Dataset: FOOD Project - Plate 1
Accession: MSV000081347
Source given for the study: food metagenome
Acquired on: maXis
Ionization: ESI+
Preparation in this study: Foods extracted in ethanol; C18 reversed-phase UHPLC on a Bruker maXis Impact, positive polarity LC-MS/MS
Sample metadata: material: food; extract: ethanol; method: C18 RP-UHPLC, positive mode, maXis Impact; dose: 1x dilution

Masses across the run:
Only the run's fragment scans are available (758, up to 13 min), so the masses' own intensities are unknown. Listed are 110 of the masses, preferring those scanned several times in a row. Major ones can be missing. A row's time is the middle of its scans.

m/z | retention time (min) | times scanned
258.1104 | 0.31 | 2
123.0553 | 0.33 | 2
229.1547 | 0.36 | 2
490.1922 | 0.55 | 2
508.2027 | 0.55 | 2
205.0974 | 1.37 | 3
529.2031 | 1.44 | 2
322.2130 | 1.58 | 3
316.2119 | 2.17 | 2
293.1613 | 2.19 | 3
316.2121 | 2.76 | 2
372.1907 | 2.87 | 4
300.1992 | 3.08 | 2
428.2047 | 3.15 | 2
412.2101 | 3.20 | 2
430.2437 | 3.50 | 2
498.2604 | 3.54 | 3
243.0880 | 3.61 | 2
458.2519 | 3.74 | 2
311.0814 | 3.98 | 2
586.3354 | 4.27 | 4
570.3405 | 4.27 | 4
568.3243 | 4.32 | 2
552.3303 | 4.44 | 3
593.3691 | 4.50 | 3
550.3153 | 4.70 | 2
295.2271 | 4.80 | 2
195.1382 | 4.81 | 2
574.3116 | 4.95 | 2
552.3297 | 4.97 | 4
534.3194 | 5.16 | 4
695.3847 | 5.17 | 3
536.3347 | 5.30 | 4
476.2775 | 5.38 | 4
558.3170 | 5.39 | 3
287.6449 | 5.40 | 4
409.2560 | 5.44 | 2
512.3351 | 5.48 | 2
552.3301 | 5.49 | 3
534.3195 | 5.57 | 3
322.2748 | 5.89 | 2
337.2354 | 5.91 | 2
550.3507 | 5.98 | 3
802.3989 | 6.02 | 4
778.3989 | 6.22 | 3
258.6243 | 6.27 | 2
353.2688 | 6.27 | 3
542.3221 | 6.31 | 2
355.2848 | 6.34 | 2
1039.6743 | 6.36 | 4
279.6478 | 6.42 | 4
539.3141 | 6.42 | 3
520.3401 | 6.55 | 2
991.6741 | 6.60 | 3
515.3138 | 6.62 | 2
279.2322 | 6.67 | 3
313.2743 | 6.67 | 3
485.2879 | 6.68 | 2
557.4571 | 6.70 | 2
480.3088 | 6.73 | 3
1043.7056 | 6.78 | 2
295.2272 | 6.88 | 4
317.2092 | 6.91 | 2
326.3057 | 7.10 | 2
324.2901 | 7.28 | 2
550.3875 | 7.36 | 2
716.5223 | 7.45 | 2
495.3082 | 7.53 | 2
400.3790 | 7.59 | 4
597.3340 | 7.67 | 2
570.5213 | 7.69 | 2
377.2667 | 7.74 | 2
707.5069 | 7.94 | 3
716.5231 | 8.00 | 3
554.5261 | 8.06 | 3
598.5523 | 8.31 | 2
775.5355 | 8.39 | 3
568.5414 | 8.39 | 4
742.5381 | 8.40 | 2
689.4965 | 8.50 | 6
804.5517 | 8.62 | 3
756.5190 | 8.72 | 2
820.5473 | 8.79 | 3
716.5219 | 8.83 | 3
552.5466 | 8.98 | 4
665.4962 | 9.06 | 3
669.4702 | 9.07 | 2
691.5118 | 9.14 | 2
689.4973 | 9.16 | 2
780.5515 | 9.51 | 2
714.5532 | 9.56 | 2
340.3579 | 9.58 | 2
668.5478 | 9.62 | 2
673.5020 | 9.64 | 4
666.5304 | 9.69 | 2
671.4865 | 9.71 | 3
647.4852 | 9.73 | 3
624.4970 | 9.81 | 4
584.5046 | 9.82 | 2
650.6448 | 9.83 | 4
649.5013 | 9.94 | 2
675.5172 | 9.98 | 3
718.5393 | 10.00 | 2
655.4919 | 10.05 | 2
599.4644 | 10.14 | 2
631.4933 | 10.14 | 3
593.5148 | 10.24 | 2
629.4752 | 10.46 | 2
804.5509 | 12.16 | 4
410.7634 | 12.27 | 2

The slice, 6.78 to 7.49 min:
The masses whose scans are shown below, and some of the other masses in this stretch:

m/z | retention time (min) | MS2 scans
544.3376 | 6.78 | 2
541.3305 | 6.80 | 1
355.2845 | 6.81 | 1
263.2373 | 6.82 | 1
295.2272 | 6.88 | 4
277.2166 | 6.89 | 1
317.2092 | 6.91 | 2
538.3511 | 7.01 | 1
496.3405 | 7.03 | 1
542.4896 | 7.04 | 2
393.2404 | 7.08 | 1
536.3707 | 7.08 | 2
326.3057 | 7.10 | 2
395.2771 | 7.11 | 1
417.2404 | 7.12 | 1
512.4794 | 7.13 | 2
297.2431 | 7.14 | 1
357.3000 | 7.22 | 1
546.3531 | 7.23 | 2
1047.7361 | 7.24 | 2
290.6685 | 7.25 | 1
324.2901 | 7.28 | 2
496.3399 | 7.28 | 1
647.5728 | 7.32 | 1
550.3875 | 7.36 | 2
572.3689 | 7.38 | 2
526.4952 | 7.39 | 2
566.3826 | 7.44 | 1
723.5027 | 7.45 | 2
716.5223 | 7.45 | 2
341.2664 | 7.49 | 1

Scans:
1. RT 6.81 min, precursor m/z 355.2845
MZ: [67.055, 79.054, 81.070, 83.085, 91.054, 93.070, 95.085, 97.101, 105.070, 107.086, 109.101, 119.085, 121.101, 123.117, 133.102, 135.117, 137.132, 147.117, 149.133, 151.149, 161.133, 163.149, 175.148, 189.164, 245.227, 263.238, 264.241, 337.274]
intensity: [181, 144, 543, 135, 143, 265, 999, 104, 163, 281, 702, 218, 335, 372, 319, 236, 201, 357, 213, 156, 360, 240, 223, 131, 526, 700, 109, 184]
Ion formula C21H39O4+; adduct and structure open. May be an in-source fragment.
Peak formulas, by exact mass:
- 337.274 = C21H37O3+
- 263.238 = C18H31O+
- 245.227 = C18H29+
- 189.164 = C14H21+
- 175.148 = C13H19+
- 163.149 = C12H19+
- 161.133 = C12H17+
- 151.149 = C11H19+
- 149.133 = C11H17+
- 147.117 = C11H15+
- 137.132 = C10H17+
- 135.117 = C10H15+
- 133.102 = C10H13+
- 123.117 = C9H15+
- 121.101 = C9H13+
- 119.085 = C9H11+
- 109.101 = C8H13+
- 107.086 = C8H11+
- 105.070 = C8H9+
- 97.101 = C7H13+
- 95.085 = C7H11+
- 93.070 = C7H9+
- 91.054 = C7H7+
- 83.085 = C6H11+
- 81.070 = C6H9+
- 79.054 = C6H7+
- 67.055 = C5H7+

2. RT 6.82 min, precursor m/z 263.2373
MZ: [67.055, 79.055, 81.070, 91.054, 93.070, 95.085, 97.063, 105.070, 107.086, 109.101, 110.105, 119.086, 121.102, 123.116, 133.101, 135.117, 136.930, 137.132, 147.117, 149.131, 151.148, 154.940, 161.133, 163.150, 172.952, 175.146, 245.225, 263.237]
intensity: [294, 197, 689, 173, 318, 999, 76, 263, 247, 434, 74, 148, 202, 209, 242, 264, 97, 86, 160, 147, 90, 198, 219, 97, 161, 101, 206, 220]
Ion formula C18H31O+; adduct and structure open. Likely class: Fatty Acyls.
Peak formulas, by exact mass:
- 263.237 = precursor
- 161.133 = C12H17+
- 151.148 = C11H19+
- 147.117 = C11H15+
- 137.132 = C10H17+
- 135.117 = C10H15+
- 133.101 = C10H13+
- 123.116 = C9H15+
- 121.102 = C9H13+
- 119.086 = C9H11+
- 109.101 = C8H13+
- 107.086 = C8H11+
- 105.070 = C8H9+
- 95.085 = C7H11+
- 93.070 = C7H9+
- 91.054 = C7H7+
- 81.070 = C6H9+
- 79.055 = C6H7+
- 67.055 = C5H7+

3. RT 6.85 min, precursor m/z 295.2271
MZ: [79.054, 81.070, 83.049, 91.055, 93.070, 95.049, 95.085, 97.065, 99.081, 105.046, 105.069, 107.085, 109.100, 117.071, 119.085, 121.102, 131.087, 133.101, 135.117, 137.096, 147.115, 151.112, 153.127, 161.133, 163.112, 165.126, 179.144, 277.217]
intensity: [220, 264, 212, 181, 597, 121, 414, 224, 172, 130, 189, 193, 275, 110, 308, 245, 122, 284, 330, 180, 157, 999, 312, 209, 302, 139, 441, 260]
Ion formula C18H31O3+; adduct and structure open.
Peak formulas, by exact mass:
- 277.217 = C18H29O2+
- 179.144 = C12H19O+
- 163.112 = C11H15O+
- 161.133 = C12H17+
- 153.127 = C10H17O+
- 151.112 = C10H15O+
- 137.096 = C9H13O+
- 135.117 = C10H15+
- 133.101 = C10H13+
- 121.102 = C9H13+
- 119.085 = C9H11+
- 107.085 = C8H11+
- 99.081 = C6H11O+
- 97.065 = C6H9O+
- 95.085 = C7H11+
- 95.049 = C6H7O+
- 93.070 = C7H9+
- 91.055 = C7H7+
- 83.049 = C5H7O+
- 81.070 = C6H9+
- 79.054 = C6H7+

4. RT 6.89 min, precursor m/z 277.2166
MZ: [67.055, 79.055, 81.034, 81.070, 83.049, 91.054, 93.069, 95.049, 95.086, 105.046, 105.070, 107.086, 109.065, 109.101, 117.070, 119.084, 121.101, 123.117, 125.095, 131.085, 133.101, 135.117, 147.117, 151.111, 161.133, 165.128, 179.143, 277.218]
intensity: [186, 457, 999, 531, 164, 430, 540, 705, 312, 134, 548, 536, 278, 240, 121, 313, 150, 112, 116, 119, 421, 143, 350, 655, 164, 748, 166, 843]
Ion formula C18H29O2+; adduct and structure open.
Peak formulas, by exact mass:
- 277.218 = precursor
- 179.143 = C12H19O+
- 165.128 = C11H17O+
- 161.133 = C12H17+
- 151.111 = C10H15O+
- 147.117 = C11H15+
- 135.117 = C10H15+
- 133.101 = C10H13+
- 131.085 = C10H11+
- 123.117 = C9H15+
- 121.101 = C9H13+
- 117.070 = C9H9+
- 109.101 = C8H13+
- 109.065 = C7H9O+
- 107.086 = C8H11+
- 105.070 = C8H9+
- 95.086 = C7H11+
- 95.049 = C6H7O+
- 93.069 = C7H9+
- 91.054 = C7H7+
- 83.049 = C5H7O+
- 81.070 = C6H9+
- 81.034 = C5H5O+
- 79.055 = C6H7+
- 67.055 = C5H7+

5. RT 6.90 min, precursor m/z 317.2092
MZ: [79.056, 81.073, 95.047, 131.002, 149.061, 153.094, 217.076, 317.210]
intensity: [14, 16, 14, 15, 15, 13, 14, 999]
Ion formula C18H30NaO3+; adduct and structure open. Another ion of the same compound would help confirm this.

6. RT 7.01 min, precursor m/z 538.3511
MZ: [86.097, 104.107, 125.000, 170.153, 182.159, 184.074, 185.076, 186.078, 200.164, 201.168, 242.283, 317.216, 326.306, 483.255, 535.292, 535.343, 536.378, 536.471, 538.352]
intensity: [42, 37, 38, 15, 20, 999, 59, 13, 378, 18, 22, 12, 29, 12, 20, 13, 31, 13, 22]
C26H53NO8P+; most likely C26H52NO8P as [M+H]+. No structure assigned.
Peak formulas, by exact mass:
- 538.352 = precursor
- 200.164 = C11H22NO2+
- 86.097 = C5H12N+

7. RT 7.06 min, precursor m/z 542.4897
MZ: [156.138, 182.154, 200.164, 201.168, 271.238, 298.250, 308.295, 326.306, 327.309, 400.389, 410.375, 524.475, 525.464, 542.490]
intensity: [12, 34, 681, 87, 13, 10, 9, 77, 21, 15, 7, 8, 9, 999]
Tentative composition C31H64N3O4+.
Peak formulas, by exact mass:
- 542.490 = precursor
- 326.306 = C20H40NO2+
- 200.164 = C11H22NO2+
- 182.154 = C11H20NO+

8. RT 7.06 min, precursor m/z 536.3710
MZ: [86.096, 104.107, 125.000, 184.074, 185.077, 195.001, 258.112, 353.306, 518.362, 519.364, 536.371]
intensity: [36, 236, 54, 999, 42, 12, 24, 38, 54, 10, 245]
LPC 19:1, C27H54NO7P, [M+H]+; lysophosphatidylcholine by its class-specific fragments. The chain is known only by its carbons and double bonds.
Peak formulas, by exact mass:
- 536.371 = precursor
- 518.362 = C27H53NO6P+
- 125.000 = C2H6O4P+
- 104.107 = C5H14NO+

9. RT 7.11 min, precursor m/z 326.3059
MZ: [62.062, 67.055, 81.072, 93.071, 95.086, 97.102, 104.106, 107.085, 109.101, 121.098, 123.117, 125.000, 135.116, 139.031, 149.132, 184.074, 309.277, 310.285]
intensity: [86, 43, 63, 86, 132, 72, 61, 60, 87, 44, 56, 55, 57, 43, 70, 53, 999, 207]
Ion formula C20H40NO2+; adduct and structure open.

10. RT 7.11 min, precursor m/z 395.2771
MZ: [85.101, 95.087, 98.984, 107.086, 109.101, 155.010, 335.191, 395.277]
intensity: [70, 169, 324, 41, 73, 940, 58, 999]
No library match. Tentative formulas, best first: C21H40NaO5+ 0.13. Fragments with one fitting formula: 109.101 C8H13+, 85.101 C6H13+.

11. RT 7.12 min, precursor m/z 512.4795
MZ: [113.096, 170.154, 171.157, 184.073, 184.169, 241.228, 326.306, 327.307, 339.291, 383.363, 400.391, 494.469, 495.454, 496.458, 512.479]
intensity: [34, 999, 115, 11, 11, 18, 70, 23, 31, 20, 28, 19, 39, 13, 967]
Tentative composition C30H62N3O3+.
Peak formulas, by exact mass:
- 512.479 = precursor
- 326.306 = C20H40NO2+
- 170.154 = C10H20NO+

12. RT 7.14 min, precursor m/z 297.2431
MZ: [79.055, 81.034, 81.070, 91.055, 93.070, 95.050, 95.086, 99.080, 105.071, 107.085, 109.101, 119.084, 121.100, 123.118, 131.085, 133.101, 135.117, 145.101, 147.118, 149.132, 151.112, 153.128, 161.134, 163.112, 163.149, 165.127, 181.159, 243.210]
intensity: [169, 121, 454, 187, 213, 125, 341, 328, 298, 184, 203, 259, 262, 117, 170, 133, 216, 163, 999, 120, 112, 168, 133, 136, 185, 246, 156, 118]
Ion formula C18H33O3+; adduct and structure open.
Peak formulas, by exact mass:
- 243.210 = C18H27+
- 181.159 = C12H21O+
- 165.127 = C11H17O+
- 163.149 = C12H19+
- 163.112 = C11H15O+
- 153.128 = C10H17O+
- 151.112 = C10H15O+
- 149.132 = C11H17+
- 147.118 = C11H15+
- 145.101 = C11H13+
- 135.117 = C10H15+
- 133.101 = C10H13+
- 131.085 = C10H11+
- 121.100 = C9H13+
- 109.101 = C8H13+
- 107.085 = C8H11+
- 105.071 = C8H9+
- 99.080 = C6H11O+
- 95.086 = C7H11+
- 95.050 = C6H7O+
- 93.070 = C7H9+
- 91.055 = C7H7+
- 81.070 = C6H9+
- 81.034 = C5H5O+
- 79.055 = C6H7+

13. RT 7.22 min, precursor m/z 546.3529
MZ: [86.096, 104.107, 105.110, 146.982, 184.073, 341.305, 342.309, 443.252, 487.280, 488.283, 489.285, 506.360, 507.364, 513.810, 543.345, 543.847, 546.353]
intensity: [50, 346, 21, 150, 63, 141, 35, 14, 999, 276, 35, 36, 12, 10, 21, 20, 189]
[M+Na]+ of LPC 18:0, C26H54NO7P; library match, given at the level the spectrum supports. The spectrum gives chain length, not branching or attachment site.
Peak formulas, by exact mass:
- 487.280 = C23H45NaO7P+
- 341.305 = C21H41O3+
- 146.982 = C2H5NaO4P+
- 104.107 = C5H14NO+
- 86.096 = C5H12N+

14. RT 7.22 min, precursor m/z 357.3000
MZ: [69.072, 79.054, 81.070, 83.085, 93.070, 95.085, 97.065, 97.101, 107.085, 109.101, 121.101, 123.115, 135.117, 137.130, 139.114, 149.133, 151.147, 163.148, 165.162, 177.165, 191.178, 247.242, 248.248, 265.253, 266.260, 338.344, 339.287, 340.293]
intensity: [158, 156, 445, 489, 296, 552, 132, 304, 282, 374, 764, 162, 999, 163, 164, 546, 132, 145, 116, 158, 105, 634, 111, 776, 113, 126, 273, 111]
C21H40O4, seen as [M+H]+: MG 18:1.
Peak formulas, by exact mass:
- 265.253 = C18H33O+
- 247.242 = C18H31+
- 177.165 = C13H21+
- 163.148 = C12H19+
- 151.147 = C11H19+
- 149.133 = C11H17+
- 135.117 = C10H15+
- 121.101 = C9H13+
- 109.101 = C8H13+
- 97.101 = C7H13+
- 97.065 = C6H9O+
- 95.085 = C7H11+
- 93.070 = C7H9+
- 83.085 = C6H11+
- 81.070 = C6H9+

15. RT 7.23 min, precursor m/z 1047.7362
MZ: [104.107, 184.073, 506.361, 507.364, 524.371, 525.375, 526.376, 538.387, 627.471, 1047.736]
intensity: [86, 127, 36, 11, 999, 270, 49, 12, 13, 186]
Elutes with scan 13, and the two masses fit one molecule, C26H54NO7P, as [M+Na]+ there and [2M+H]+ here. So this ion is probably C52H109N2O14P2+.

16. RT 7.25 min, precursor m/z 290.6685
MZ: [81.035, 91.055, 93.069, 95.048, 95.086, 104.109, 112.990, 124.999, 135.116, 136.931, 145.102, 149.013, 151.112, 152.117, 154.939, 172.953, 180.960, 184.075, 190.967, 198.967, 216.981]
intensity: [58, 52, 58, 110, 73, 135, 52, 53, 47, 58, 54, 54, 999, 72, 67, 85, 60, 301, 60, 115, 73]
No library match. Formula: undetermined.

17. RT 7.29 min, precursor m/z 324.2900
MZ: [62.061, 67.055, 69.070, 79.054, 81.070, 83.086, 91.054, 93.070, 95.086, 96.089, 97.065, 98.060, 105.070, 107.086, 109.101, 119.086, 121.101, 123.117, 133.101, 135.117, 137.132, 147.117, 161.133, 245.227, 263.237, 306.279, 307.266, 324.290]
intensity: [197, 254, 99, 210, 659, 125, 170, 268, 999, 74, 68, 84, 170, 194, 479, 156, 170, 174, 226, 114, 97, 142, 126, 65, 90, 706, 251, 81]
Ion formula C20H38NO2+; adduct and structure open.
Peak formulas, by exact mass:
- 324.290 = precursor
- 306.279 = C20H36NO+
- 263.237 = C18H31O+
- 245.227 = C18H29+
- 161.133 = C12H17+
- 147.117 = C11H15+
- 137.132 = C10H17+
- 135.117 = C10H15+
- 133.101 = C10H13+
- 123.117 = C9H15+
- 121.101 = C9H13+
- 119.086 = C9H11+
- 109.101 = C8H13+
- 107.086 = C8H11+
- 105.070 = C8H9+
- 98.060 = C5H8NO+
- 97.065 = C6H9O+
- 95.086 = C7H11+
- 93.070 = C7H9+
- 91.054 = C7H7+
- 83.086 = C6H11+
- 81.070 = C6H9+
- 79.054 = C6H7+
- 69.070 = C5H9+
- 67.055 = C5H7+
- 62.061 = C2H8NO+

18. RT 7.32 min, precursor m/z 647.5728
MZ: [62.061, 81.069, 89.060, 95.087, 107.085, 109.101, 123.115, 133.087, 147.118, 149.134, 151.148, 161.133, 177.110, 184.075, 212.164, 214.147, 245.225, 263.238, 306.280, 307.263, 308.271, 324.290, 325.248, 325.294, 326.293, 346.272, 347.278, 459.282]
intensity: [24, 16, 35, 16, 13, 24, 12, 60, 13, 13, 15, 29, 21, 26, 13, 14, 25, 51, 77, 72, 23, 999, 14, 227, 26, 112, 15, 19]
Tentative composition C40H75N2O4+.
Peak formulas, by exact mass:
- 324.290 = C20H38NO2+
- 307.263 = C20H35O2+
- 306.280 = C20H36NO+

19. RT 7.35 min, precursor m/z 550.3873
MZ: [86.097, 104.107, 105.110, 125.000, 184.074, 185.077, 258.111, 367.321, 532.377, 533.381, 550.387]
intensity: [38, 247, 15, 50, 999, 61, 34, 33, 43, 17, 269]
LPC 20:1, C28H56NO7P, [M+H]+; lysophosphatidylcholine by its class-specific fragments. Double-bond position and branching are not determined.
Peak formulas, by exact mass:
- 550.387 = precursor
- 532.377 = C28H55NO6P+
- 125.000 = C2H6O4P+
- 104.107 = C5H14NO+

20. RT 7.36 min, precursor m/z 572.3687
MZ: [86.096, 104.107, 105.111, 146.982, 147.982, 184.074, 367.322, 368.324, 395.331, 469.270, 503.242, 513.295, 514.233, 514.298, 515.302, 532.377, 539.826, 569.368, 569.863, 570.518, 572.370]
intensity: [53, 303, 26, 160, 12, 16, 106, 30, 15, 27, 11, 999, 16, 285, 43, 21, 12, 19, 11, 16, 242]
Appears at about the same time as scan 19, and together they fit one molecule, C28H56NO7P, as [M+H]+ there and [M+Na]+ here. So this ion is probably C28H56NNaO7P+.
Peak formulas, by exact mass:
- 572.370 = precursor
- 513.295 = C25H47NaO7P+
- 367.322 = C23H43O3+
- 146.982 = C2H5NaO4P+
- 104.107 = C5H14NO+
- 86.096 = C5H12N+

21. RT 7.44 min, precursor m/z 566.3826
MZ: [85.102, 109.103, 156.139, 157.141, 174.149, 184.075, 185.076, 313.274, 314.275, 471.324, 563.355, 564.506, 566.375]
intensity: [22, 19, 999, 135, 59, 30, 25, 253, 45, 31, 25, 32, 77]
Ion formula C28H57NO8P+; adduct and structure open.
Peak formulas, by exact mass:
- 313.274 = C19H37O3+
- 174.149 = C9H20NO2+
- 156.139 = C9H18NO+

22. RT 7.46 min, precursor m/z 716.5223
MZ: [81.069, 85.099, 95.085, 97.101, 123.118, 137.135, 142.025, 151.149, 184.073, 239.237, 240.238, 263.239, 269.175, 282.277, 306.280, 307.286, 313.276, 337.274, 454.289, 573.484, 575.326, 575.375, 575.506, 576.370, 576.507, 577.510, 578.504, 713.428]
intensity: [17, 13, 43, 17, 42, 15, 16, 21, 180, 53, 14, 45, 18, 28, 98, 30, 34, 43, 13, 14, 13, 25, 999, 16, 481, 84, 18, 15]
Ion formula C39H75NO8P+; adduct and structure open.
Peak formulas, by exact mass:
- 575.506 = C37H67O4+
- 337.274 = C21H37O3+
- 306.280 = C20H36NO+
- 239.237 = C16H31O+
- 95.085 = C7H11+

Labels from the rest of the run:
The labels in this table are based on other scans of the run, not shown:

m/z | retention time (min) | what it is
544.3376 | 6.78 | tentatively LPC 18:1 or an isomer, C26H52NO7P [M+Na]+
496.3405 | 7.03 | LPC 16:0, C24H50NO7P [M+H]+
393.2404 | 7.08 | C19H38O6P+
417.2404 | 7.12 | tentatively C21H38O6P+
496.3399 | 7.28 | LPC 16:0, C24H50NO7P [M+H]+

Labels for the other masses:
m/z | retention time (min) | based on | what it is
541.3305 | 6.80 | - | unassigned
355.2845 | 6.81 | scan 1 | C21H39O4+
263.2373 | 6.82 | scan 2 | C18H31O+
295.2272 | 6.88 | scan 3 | C18H31O3+
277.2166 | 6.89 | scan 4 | C18H29O2+
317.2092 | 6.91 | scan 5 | probably C18H30NaO3+
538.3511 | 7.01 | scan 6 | probably C26H52NO8P [M+H]+
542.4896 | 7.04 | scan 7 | tentatively C31H64N3O4+
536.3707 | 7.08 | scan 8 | LPC 19:1, C27H54NO7P [M+H]+
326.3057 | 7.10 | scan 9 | probably C20H40NO2+
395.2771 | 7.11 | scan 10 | unassigned
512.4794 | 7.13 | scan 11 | tentatively C30H62N3O3+
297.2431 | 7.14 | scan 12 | C18H33O3+
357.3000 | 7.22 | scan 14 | putatively MG 18:1, C21H40O4 [M+H]+
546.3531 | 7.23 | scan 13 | putatively LPC 18:0, C26H54NO7P [M+Na]+
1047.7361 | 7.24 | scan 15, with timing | probably [2M+H]+ of the molecule that gives 546.3531 (putatively LPC 18:0)
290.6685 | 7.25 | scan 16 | unassigned
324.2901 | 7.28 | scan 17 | C20H38NO2+
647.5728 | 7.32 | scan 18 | tentatively C40H75N2O4+
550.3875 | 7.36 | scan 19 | LPC 20:1, C28H56NO7P [M+H]+
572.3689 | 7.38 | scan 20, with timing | probably [M+Na]+ of the molecule that gives 550.3875 (LPC 20:1)
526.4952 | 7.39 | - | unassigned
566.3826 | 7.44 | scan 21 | C28H57NO8P+
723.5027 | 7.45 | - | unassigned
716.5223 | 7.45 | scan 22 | C39H75NO8P+
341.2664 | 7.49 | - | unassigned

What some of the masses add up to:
- At 7.23 min, 2 masses probably come from one molecule, putatively LPC 18:0 (C26H54NO7P): 546.3531 [M+Na]+ and 1047.7361 [2M+H]+.
- At 7.36 min, 2 masses probably come from one molecule, LPC 20:1 (C28H56NO7P): 550.3875 [M+H]+ and 572.3689 [M+Na]+.